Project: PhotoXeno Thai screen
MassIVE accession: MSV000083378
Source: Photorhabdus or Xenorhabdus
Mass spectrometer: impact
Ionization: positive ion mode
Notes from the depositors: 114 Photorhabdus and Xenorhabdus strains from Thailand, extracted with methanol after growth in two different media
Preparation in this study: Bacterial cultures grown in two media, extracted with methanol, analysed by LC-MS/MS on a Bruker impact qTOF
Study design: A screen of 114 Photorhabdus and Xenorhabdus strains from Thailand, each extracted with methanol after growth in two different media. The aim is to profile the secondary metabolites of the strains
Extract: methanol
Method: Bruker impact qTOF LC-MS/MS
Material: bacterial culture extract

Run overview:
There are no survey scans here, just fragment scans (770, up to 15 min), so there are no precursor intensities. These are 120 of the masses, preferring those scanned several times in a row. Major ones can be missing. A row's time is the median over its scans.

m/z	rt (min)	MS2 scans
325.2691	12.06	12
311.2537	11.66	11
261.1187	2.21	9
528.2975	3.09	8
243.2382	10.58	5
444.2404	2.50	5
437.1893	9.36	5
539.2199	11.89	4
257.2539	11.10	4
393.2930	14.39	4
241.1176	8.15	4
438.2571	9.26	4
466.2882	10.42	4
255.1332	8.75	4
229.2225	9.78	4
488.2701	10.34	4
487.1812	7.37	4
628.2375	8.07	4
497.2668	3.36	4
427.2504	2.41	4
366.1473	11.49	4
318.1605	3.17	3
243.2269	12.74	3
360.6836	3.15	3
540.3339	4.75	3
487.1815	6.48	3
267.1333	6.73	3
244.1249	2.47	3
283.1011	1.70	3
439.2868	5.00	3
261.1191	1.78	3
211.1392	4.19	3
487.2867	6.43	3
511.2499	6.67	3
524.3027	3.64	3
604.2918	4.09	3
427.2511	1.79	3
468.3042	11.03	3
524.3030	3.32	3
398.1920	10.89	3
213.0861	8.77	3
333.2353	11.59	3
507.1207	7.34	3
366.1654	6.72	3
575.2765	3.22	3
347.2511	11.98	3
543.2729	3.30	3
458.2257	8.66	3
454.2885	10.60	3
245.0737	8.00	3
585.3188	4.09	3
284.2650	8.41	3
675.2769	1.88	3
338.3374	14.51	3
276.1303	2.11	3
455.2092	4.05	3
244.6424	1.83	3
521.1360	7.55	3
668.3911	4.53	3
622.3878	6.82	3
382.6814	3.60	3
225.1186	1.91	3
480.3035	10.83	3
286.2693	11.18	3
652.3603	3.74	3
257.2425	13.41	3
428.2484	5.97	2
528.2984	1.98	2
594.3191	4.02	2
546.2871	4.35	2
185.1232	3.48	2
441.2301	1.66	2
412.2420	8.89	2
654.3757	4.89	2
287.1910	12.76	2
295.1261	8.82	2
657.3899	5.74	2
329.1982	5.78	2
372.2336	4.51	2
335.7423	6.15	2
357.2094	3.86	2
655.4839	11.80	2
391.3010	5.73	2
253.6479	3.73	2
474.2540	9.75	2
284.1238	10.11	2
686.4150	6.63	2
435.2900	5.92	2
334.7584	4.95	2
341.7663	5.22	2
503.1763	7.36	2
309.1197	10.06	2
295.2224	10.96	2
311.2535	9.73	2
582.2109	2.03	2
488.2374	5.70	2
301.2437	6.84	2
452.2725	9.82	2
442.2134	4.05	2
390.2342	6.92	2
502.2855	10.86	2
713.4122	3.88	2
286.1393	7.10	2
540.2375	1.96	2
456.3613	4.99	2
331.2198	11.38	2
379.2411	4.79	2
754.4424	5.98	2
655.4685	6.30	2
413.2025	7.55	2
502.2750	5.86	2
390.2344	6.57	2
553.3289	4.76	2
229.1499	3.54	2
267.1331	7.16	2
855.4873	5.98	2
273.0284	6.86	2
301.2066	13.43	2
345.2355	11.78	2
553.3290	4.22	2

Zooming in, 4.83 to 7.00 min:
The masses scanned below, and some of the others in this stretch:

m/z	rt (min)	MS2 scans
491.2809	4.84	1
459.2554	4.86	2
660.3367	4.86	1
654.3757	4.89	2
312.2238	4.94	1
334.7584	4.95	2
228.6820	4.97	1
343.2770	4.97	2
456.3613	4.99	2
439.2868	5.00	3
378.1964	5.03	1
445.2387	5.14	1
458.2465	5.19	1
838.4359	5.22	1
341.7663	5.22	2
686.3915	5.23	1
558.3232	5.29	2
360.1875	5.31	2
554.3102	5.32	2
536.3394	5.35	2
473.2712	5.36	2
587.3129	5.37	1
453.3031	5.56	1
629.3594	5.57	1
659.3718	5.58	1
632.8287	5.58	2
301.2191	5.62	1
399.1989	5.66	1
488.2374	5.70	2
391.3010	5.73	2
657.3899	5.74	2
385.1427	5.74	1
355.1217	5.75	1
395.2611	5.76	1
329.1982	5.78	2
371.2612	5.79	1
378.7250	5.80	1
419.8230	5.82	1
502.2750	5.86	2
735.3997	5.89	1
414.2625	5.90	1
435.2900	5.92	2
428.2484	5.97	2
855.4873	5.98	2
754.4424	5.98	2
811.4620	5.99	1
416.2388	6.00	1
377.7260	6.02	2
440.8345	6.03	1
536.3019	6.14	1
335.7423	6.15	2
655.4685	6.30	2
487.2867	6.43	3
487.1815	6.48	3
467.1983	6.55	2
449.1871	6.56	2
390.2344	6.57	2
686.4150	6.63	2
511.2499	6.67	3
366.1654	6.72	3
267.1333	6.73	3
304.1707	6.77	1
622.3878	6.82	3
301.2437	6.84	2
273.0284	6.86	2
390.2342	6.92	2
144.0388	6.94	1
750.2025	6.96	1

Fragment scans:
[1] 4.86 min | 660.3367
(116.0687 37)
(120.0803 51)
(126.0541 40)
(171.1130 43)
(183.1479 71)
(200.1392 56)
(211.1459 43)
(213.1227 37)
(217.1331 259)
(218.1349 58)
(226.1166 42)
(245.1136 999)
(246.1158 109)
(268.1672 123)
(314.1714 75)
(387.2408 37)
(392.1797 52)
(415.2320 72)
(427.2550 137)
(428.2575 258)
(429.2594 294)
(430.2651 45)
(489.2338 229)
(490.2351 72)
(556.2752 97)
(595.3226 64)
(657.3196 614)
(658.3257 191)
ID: Best ion formula, uncertain: C32H47N6O9+. The selected precursor is its M+1 isotope peak. Estimated probability 0.53.

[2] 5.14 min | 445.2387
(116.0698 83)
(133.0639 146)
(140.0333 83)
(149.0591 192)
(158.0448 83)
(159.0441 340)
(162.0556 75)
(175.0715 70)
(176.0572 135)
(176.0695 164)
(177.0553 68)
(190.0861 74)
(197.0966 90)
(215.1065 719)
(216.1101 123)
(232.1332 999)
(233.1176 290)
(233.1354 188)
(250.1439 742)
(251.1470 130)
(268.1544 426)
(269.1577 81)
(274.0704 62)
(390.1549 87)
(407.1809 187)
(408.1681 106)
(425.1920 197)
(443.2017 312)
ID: Fragments with one fitting formula: 116.0698 C5H10NO2+.

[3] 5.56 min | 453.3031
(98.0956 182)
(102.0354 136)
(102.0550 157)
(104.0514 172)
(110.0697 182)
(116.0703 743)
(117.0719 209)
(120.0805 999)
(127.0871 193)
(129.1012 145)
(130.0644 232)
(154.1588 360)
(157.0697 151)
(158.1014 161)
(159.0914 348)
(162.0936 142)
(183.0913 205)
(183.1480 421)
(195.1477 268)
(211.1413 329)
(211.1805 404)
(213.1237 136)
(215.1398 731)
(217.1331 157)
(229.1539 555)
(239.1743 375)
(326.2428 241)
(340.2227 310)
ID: Best ion formula, uncertain: C23H41N4O5+. This scan alone may not settle the call. Estimated probability 0.76.
Peaks: 98.0956 C6H12N+; 102.0550 C4H8NO2+; 110.0697 C5H8N3+; 116.0703 C5H10NO2+; 127.0871 C6H11N2O+; 129.1012 C6H13N2O+; 130.0644 C9H8N+; 154.1588 C10H20N+; 157.0697 C5H9N4O2+; 159.0914 C10H11N2+; 183.0913 C12H11N2+; 183.1480 C10H19N2O+; 195.1477 C11H19N2O+; 211.1805 C12H23N2O+; 217.1331 C13H17N2O+; 229.1539 C11H21N2O3+; 239.1743 C13H23N2O2+

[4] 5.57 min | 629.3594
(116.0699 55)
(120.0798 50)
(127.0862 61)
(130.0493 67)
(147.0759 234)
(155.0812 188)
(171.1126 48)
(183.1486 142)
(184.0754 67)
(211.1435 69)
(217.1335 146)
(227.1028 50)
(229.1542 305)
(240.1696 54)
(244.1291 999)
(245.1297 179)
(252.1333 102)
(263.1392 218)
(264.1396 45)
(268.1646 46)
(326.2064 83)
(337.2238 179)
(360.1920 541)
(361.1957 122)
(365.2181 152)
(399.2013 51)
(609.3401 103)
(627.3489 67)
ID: Ion C32H49N6O7+, likely [M+H]+ of C32H48N6O7; structure open. Estimated probability 0.77.
Peaks: 116.0699 C5H10NO2+; 127.0862 C6H11N2O+; 130.0493 C5H8NO3+; 147.0759 C5H11N2O3+; 155.0812 C7H11N2O2+; 171.1126 C8H15N2O2+; 183.1486 C10H19N2O+; 184.0754 C12H10NO+; 211.1435 C11H19N2O2+; 217.1335 C13H17N2O+; 229.1542 C11H21N2O3+; 240.1696 C12H22N3O2+; 252.1333 C12H18N3O3+; 268.1646 C13H22N3O3+; 399.2013 C21H27N4O4+

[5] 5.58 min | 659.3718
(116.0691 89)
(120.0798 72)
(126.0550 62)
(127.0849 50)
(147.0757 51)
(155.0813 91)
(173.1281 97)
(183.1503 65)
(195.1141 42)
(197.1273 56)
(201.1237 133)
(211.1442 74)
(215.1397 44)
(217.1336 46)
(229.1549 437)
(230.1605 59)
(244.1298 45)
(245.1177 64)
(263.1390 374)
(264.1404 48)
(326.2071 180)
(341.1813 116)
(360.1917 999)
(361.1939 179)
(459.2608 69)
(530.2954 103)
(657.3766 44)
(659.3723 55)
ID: Ion C33H51N6O8+, likely [M+H]+ of C33H50N6O8; structure open. Estimated probability 0.86. Likely class: Polypeptides.
Peaks: 116.0691 C5H10NO2+; 126.0550 C6H8NO2+; 127.0849 C6H11N2O+; 147.0757 C5H11N2O3+; 155.0813 C7H11N2O2+; 173.1281 C8H17N2O2+; 195.1141 C15H15+; 197.1273 C10H17N2O2+; 201.1237 C9H17N2O3+; 211.1442 C11H19N2O2+; 217.1336 C13H17N2O+; 459.2608 C24H35N4O5+; 659.3723 precursor

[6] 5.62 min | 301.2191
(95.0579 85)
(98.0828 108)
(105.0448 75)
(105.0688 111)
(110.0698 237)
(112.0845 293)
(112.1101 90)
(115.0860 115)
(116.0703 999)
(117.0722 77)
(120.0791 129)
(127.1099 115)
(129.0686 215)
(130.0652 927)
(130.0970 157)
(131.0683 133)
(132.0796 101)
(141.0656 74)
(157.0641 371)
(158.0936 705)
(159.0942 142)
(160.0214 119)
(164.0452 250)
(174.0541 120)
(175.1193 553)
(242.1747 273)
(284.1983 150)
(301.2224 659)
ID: Ion C14H29N4O3+, likely [M+H]+ of C14H28N4O3; structure open. Estimated probability 0.73.
Peaks: 95.0579 C5H7N2+; 105.0448 C6H5N2+; 105.0688 C8H9+; 110.0698 C5H8N3+; 112.0845 C5H10N3+; 112.1101 C7H14N+; 115.0860 C5H11N2O+; 116.0703 C5H10NO2+; 127.1099 C8H15O+; 129.0686 C10H9+; 130.0652 C9H8N+; 130.0970 C5H12N3O+; 132.0796 C9H10N+; 141.0656 C6H9N2O2+; 157.0641 C11H9O+; 242.1747 C13H24NO3+; 284.1983 C14H26N3O3+; 301.2224 precursor

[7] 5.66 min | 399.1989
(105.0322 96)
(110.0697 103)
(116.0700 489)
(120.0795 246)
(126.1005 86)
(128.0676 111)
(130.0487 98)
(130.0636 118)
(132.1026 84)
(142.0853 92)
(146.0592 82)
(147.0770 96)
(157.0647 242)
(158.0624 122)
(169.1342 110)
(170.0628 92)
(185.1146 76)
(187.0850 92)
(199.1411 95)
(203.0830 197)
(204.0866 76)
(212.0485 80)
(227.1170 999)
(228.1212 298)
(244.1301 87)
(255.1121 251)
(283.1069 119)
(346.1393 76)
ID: Fragments with one fitting formula: 116.0700 C5H10NO2+. Ranked ion formulas (unconfirmed): C21H27N4O4+ 0.19.

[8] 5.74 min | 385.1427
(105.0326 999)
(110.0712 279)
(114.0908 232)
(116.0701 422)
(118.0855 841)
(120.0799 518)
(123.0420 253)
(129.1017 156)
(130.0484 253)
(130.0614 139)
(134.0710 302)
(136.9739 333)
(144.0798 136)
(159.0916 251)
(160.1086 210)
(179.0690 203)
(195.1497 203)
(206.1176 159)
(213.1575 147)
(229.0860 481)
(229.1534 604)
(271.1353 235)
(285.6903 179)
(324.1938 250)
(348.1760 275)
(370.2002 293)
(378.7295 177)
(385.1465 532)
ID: Fragments with one fitting formula: 118.0855 C5H12NO2+, 116.0701 C5H10NO2+.

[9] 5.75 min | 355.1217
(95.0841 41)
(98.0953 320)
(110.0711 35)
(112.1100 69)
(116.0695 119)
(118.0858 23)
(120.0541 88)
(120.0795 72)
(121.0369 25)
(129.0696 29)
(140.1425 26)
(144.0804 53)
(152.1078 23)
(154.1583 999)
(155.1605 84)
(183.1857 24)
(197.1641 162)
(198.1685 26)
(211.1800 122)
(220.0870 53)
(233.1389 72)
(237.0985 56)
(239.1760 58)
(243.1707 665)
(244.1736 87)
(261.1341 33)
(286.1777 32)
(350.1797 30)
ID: Fragments with one fitting formula: 154.1583 C10H20N+, 116.0695 C5H10NO2+, 112.1100 C7H14N+, 98.0953 C6H12N+. Ranked ion formulas (unconfirmed): C16H24N2O3PS+ 0.13.

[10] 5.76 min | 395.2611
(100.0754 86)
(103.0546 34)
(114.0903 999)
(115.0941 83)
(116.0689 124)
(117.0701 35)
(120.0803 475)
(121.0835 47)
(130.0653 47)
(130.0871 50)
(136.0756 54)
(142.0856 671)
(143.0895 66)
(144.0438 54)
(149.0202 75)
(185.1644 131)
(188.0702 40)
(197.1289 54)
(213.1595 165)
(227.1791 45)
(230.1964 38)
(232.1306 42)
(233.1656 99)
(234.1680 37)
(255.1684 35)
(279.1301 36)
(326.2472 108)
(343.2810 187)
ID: Best ion formula, uncertain: C20H35N4O4+. Estimated probability 0.59.
Peaks: 100.0754 C5H10NO+; 114.0903 C6H12NO+; 116.0689 C5H10NO2+; 130.0653 C9H8N+; 130.0871 C6H12NO2+; 136.0756 C8H10NO+; 142.0856 C7H12NO2+; 144.0438 C9H6NO+; 185.1644 C10H21N2O+; 188.0702 C11H10NO2+; 197.1289 C10H17N2O2+; 213.1595 C11H21N2O2+; 227.1791 C17H23+; 233.1656 C14H21N2O+

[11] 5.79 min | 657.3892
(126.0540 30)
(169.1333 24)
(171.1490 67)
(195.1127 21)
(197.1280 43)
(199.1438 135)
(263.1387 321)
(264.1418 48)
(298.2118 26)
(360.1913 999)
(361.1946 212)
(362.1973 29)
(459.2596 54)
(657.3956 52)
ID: [M+H]+ of C34H52N6O7; probably CC(C)C(N)C(=O)NC(C(=O)NC(C(=O)N1CCCC1C(=O)N1CCCC1C(=O)NC(Cc1ccccc1)C(=O)O)C(C)C)C(C)C or a near isomer. Estimated probability 0.72. Likely class: Polypeptides.
Peaks: 171.1490 C9H19N2O+; 197.1280 C10H17N2O2+; 199.1438 C10H19N2O2+; 459.2596 C24H35N4O5+; 657.3956 precursor

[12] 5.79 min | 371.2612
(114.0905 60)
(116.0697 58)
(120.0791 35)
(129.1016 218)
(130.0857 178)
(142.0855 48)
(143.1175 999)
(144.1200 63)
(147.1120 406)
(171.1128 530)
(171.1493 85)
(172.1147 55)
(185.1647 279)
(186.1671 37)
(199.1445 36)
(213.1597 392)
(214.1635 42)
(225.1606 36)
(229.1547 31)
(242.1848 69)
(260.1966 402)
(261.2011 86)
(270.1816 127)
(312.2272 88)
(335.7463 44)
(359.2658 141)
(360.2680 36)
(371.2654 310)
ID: Fragments with one fitting formula: 116.0697 C5H10NO2+. Ranked ion formulas (unconfirmed): C18H35N4O4+ 0.10.

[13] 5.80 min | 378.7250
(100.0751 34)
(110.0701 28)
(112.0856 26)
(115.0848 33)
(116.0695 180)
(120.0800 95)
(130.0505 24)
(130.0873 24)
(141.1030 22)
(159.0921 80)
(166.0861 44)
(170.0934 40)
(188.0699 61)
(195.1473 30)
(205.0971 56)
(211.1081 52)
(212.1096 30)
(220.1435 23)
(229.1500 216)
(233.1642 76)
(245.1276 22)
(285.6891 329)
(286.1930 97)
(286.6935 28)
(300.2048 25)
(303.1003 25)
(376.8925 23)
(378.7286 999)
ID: Fragments with one fitting formula: 141.1030 C7H13N2O+, 130.0873 C6H12NO2+, 116.0695 C5H10NO2+, 115.0848 C5H11N2O+.

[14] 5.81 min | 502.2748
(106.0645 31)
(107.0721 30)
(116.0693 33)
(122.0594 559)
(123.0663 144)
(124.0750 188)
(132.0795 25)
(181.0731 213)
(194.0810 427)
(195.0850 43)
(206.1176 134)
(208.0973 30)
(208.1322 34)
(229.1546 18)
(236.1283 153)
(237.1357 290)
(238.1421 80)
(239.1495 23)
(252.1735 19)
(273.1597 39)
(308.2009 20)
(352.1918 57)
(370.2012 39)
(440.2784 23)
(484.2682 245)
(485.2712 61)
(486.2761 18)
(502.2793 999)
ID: Losses from the precursor: H2O to 484.2682. Ranked ion formulas (unconfirmed): C28H40NO7+ 0.62; C23H40N3O9+ 0.09. Under C28H40NO7+: fragments: 484.2682 C28H38NO6+, 440.2784 C27H38NO4+, 370.2012 C22H28NO4+, 352.1918 C22H26NO3+, 273.1597 C21H21+, 239.1495 C10H23O6+, 238.1421 C13H20NO3+, 236.1283 C13H18NO3+, 208.1322 C12H18NO2+, 208.0973 C11H14NO3+, 206.1176 C12H16NO2+, 194.0810 C10H12NO3+, 132.0795 C9H10N+, 124.0750 C7H10NO+, 122.0594 C7H8NO+, 116.0693 C5H10NO2+, 106.0645 C7H8N+.

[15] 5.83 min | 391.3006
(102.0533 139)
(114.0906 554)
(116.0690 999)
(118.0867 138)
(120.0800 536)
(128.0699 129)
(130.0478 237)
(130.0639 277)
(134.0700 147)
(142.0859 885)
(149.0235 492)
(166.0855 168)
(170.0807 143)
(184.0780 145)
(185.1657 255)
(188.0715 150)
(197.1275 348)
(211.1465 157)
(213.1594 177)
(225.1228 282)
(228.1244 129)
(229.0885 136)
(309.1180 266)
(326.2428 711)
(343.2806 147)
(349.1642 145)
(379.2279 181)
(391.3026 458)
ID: Fragments with one fitting formula: 118.0867 C5H12NO2+, 116.0690 C5H10NO2+, 102.0533 C4H8NO2+.

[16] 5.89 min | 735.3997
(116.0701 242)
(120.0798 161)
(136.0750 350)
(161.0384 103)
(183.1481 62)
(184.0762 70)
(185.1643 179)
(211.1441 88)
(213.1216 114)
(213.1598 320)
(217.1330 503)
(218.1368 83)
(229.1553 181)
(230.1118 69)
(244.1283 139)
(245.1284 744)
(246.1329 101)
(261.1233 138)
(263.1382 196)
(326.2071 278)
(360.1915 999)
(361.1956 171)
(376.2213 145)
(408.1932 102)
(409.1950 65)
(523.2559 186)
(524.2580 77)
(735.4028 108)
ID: [M+H]+ of C39H54N6O8; a weak lead is CC(C)CC(N)C(=O)NC(C(=O)NC(Cc1ccc(O)cc1)C(=O)N1CCCC1C(=O)NC(Cc1ccccc1)C(=O)N1CCCC1C(=O)O)C(C)C or something close to it. Estimated probability 0.52. Likely class: Polypeptides.
Peaks: 116.0701 C5H10NO2+; 136.0750 C8H10NO+; 183.1481 C10H19N2O+; 184.0762 C12H10NO+; 185.1643 C10H21N2O+; 211.1441 C11H19N2O2+; 213.1216 C10H17N2O3+; 213.1598 C11H21N2O2+; 217.1330 C13H17N2O+; 230.1118 C9H16N3O4+; 244.1283 C10H18N3O4+; 263.1382 C14H19N2O3+; 523.2559 C28H35N4O6+; 735.4028 precursor
Possible structures for C39H54N6O8 [M+H]+ (probability): CC(C)CC(N)C(=O)NC(C(=O)NC(Cc1ccc(O)cc1)C(=O)N1CCCC1C(=O)NC(Cc1ccccc1)C(=O)N1CCCC1C(=O)O)C(C)C: 0.38; CCC(C)C(NC(=O)C(N)C(C)C)C(=O)NC(Cc1ccc(O)cc1)C(=O)N1CCCC1C(=O)NC(Cc1ccccc1)C(=O)N1CCCC1C(=O)O (in silico): 0.03; other: 0.59

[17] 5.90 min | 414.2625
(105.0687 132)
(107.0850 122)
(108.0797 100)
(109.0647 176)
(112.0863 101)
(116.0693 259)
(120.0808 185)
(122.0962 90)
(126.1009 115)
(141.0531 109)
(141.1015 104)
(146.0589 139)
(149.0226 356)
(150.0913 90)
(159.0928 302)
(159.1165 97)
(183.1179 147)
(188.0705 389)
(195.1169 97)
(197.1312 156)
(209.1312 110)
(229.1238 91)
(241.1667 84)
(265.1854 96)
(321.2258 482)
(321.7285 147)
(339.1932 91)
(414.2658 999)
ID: Fragments with one fitting formula: 122.0962 C8H12N+, 116.0693 C5H10NO2+.

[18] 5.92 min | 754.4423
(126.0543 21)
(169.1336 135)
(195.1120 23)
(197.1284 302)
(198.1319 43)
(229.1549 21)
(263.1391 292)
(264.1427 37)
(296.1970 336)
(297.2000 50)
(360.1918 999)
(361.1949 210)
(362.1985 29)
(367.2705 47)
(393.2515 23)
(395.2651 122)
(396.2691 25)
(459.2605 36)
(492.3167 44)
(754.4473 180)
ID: Ion C39H60N7O8+, likely [M+H]+ of C39H59N7O8; structure open. Estimated probability 0.89. Likely class: Polypeptides.
Peaks: 169.1336 C9H17N2O+; 197.1284 C10H17N2O2+; 754.4473 precursor
Possible structures for C39H59N7O8 [M+H]+ (probability): CC(C)C(N)C(=O)N1CCCC1C(=O)NC(C(=O)NC(C(=O)N1CCCC1C(=O)N1CCCC1C(=O)NC(Cc1ccccc1)C(=O)O)C(C)C)C(C)C (in silico): 0.12; other: 0.88

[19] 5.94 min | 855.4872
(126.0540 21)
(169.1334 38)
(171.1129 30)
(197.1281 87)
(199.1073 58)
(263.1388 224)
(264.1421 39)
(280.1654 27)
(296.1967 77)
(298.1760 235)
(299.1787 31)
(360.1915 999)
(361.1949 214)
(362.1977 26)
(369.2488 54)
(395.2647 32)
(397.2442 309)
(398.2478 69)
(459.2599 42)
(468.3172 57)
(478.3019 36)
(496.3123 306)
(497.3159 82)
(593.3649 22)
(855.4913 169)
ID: [M+H]+ of C43H66N8O10; a weak lead is CC(C)C(NC(=O)C(NC(=O)C1CCCN1C(=O)C(N)C(C)O)C(C)C)C(=O)NC(C(=O)N1CCCC1C(=O)N1CCCC1C(=O)NC(Cc1ccccc1)C(=O)O)C(C)C or something close to it. Estimated probability 0.62. Likely class: Polypeptides.
Peaks: 197.1281 C10H17N2O2+; 199.1073 C9H15N2O3+; 855.4913 precursor

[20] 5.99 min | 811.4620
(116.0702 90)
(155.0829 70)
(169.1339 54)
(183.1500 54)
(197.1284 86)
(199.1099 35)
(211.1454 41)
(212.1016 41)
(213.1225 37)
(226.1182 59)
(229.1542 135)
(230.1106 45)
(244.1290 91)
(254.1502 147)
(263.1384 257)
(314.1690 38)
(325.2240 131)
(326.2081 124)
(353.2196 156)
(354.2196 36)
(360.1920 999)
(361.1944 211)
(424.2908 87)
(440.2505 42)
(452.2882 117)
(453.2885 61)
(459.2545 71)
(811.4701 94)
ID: Best ion formula, uncertain: C41H63N8O9+. Estimated probability 0.76.
Peaks: 116.0702 C5H10NO2+; 155.0829 C12H11+; 169.1339 C9H17N2O+; 183.1500 C10H19N2O+; 197.1284 C10H17N2O2+; 212.1016 C9H14N3O3+; 226.1182 C10H16N3O3+; 229.1542 C11H21N2O3+; 811.4701 precursor

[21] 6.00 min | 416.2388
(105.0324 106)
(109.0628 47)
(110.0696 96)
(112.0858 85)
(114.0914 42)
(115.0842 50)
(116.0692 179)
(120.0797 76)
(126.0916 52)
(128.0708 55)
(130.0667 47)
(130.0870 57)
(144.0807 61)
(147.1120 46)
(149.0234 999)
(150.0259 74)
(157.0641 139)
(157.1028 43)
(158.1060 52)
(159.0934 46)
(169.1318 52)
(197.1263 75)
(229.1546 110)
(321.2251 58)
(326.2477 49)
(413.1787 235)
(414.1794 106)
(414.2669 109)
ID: Fragments with one fitting formula: 116.0692 C5H10NO2+, 115.0842 C5H11N2O+.

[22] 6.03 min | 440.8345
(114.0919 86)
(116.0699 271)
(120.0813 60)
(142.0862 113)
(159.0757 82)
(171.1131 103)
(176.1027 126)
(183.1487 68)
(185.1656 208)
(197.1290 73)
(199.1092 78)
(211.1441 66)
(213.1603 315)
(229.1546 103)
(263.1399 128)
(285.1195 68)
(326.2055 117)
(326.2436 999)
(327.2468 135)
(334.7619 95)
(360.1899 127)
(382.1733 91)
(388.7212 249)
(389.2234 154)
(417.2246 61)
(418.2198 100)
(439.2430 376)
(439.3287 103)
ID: Fragments with one fitting formula: 116.0699 C5H10NO2+.

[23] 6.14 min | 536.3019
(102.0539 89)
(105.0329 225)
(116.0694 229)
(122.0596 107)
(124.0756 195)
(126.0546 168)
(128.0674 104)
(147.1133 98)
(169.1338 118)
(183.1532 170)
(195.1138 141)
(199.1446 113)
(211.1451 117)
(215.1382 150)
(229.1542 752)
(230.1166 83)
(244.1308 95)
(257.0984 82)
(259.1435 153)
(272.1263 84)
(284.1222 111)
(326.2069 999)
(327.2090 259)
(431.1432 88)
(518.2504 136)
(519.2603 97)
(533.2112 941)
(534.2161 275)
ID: Ion C26H42N5O7+, likely [M+H]+ of C26H41N5O7; structure open. Estimated probability 0.85. Likely class: Polypeptides. This scan alone may not settle the call.
Peaks: 102.0539 C4H8NO2+; 105.0329 C7H5O+; 116.0694 C5H10NO2+; 122.0596 C7H8NO+; 124.0756 C7H10NO+; 126.0546 C6H8NO2+; 147.1133 C6H15N2O2+; 169.1338 C9H17N2O+; 215.1382 C10H19N2O3+; 229.1542 C11H21N2O3+; 230.1166 C14H16NO2+; 244.1308 C15H18NO2+; 257.0984 C12H17O6+; 272.1263 C16H18NO3+; 284.1222 C12H18N3O5+
Possible structures for C26H41N5O7 [M+H]+ (probability): CC(C)CC(NC(=O)C1CCCN1C(=O)C1CCCN1C(=O)C(NC(=O)C1CCC(=O)N1)C(C)C)C(=O)O (in silico): 0.06; CCC(C)C(NC(=O)C1CCCN1C(=O)C1CCCN1C(=O)C(NC(=O)C1CCC(=O)N1)C(C)C)C(=O)O (in silico): 0.04; other: 0.90

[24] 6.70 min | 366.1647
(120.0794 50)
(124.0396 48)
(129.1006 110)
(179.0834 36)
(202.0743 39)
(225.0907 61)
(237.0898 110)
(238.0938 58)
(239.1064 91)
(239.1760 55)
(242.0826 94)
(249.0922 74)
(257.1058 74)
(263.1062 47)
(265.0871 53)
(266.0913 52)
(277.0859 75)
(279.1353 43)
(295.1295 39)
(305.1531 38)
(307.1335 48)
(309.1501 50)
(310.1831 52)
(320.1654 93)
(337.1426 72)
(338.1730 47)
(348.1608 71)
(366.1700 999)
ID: Best ion formula, uncertain: C22H24NO4+. This scan alone may not settle the call. Estimated probability 0.65.
Peaks: 124.0396 C6H6NO2+; 179.0834 C14H11+; 225.0907 C15H13O2+; 237.0898 C16H13O2+; 239.1064 C16H15O2+; 242.0826 C14H12NO3+; 249.0922 C17H13O2+; 263.1062 C18H15O2+; 277.0859 C18H13O3+; 279.1353 C19H19O2+; 295.1295 C19H19O3+; 305.1531 C21H21O2+; 307.1335 C20H19O3+; 309.1501 C20H21O3+; 320.1654 C21H22NO2+; 337.1426 C21H21O4+; 338.1730 C21H24NO3+; 348.1608 C22H22NO3+; 366.1700 precursor

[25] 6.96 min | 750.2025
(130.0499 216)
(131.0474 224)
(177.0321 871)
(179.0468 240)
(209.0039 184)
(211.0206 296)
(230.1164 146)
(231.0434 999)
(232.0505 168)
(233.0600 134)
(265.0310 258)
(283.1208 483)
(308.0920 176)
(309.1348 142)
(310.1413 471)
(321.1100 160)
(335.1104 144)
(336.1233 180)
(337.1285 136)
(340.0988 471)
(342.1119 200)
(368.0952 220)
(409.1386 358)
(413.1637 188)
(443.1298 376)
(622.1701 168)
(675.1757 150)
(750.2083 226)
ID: Losses from the precursor: C2H5NO2 to 675.1757. Ranked ion formulas (unconfirmed): C23H45NO24P+ 0.08.

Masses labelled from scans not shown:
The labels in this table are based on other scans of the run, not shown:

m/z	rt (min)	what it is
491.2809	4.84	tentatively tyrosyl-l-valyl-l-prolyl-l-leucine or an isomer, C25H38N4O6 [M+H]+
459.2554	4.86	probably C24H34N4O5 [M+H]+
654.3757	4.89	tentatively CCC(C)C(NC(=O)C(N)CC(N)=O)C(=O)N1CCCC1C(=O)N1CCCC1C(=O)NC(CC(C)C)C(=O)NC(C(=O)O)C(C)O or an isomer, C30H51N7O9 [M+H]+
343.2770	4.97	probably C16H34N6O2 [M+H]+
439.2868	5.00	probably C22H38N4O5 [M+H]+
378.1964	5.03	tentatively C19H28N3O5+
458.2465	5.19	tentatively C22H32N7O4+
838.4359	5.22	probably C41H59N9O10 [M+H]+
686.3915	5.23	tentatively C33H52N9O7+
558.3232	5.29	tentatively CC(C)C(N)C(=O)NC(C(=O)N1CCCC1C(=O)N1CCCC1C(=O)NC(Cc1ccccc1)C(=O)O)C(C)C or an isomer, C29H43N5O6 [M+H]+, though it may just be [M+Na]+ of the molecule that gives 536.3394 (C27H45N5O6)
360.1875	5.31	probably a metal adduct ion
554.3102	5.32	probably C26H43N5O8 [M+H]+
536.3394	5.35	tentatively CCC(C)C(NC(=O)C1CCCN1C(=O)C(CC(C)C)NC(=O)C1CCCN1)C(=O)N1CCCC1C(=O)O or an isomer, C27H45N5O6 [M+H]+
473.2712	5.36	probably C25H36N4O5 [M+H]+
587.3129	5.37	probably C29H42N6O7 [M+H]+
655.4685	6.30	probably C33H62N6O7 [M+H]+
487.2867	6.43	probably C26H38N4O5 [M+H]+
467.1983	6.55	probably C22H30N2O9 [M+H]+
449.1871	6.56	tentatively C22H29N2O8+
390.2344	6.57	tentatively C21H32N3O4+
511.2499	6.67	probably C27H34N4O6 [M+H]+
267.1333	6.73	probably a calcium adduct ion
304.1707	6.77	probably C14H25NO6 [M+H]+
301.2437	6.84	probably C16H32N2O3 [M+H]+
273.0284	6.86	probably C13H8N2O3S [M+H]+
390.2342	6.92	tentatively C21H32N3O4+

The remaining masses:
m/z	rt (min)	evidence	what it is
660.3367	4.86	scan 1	perhaps an isotope peak of C32H47N6O9+
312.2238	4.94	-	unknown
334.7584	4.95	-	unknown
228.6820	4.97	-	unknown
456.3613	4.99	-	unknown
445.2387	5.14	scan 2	unknown
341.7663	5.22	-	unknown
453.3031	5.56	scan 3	tentatively C23H41N4O5+
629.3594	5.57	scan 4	probably C32H48N6O7 [M+H]+
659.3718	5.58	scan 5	probably C33H50N6O8 [M+H]+
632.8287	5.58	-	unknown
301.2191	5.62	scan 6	probably C14H28N4O3 [M+H]+
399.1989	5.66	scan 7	unknown
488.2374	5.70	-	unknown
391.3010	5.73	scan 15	unknown
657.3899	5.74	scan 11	likely CC(C)C(N)C(=O)NC(C(=O)NC(C(=O)N1CCCC1C(=O)N1CCCC1C(=O)NC(Cc1ccccc1)C(=O)O)C(C)C)C(C)C or an isomer, C34H52N6O7 [M+H]+
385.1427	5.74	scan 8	unknown
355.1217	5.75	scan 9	unknown
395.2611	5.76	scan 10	tentatively C20H35N4O4+
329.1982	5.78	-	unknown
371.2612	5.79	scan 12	unknown
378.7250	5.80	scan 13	unknown
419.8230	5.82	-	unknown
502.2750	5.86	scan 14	unknown
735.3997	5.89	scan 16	tentatively CC(C)CC(N)C(=O)NC(C(=O)NC(Cc1ccc(O)cc1)C(=O)N1CCCC1C(=O)NC(Cc1ccccc1)C(=O)N1CCCC1C(=O)O)C(C)C or an isomer, C39H54N6O8 [M+H]+
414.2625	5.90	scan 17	unknown
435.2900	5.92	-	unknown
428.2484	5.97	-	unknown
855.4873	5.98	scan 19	tentatively CC(C)C(NC(=O)C(NC(=O)C1CCCN1C(=O)C(N)C(C)O)C(C)C)C(=O)NC(C(=O)N1CCCC1C(=O)N1CCCC1C(=O)NC(Cc1ccccc1)C(=O)O)C(C)C or an isomer, C43H66N8O10 [M+H]+
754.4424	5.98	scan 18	probably C39H59N7O8 [M+H]+
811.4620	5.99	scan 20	tentatively C41H63N8O9+
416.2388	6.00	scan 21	unknown
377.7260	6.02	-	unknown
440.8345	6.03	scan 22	unknown
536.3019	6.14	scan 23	probably C26H41N5O7 [M+H]+
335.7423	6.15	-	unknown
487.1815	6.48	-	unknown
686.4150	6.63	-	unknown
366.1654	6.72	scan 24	tentatively C22H24NO4+
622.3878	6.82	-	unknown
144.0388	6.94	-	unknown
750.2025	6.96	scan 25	unknown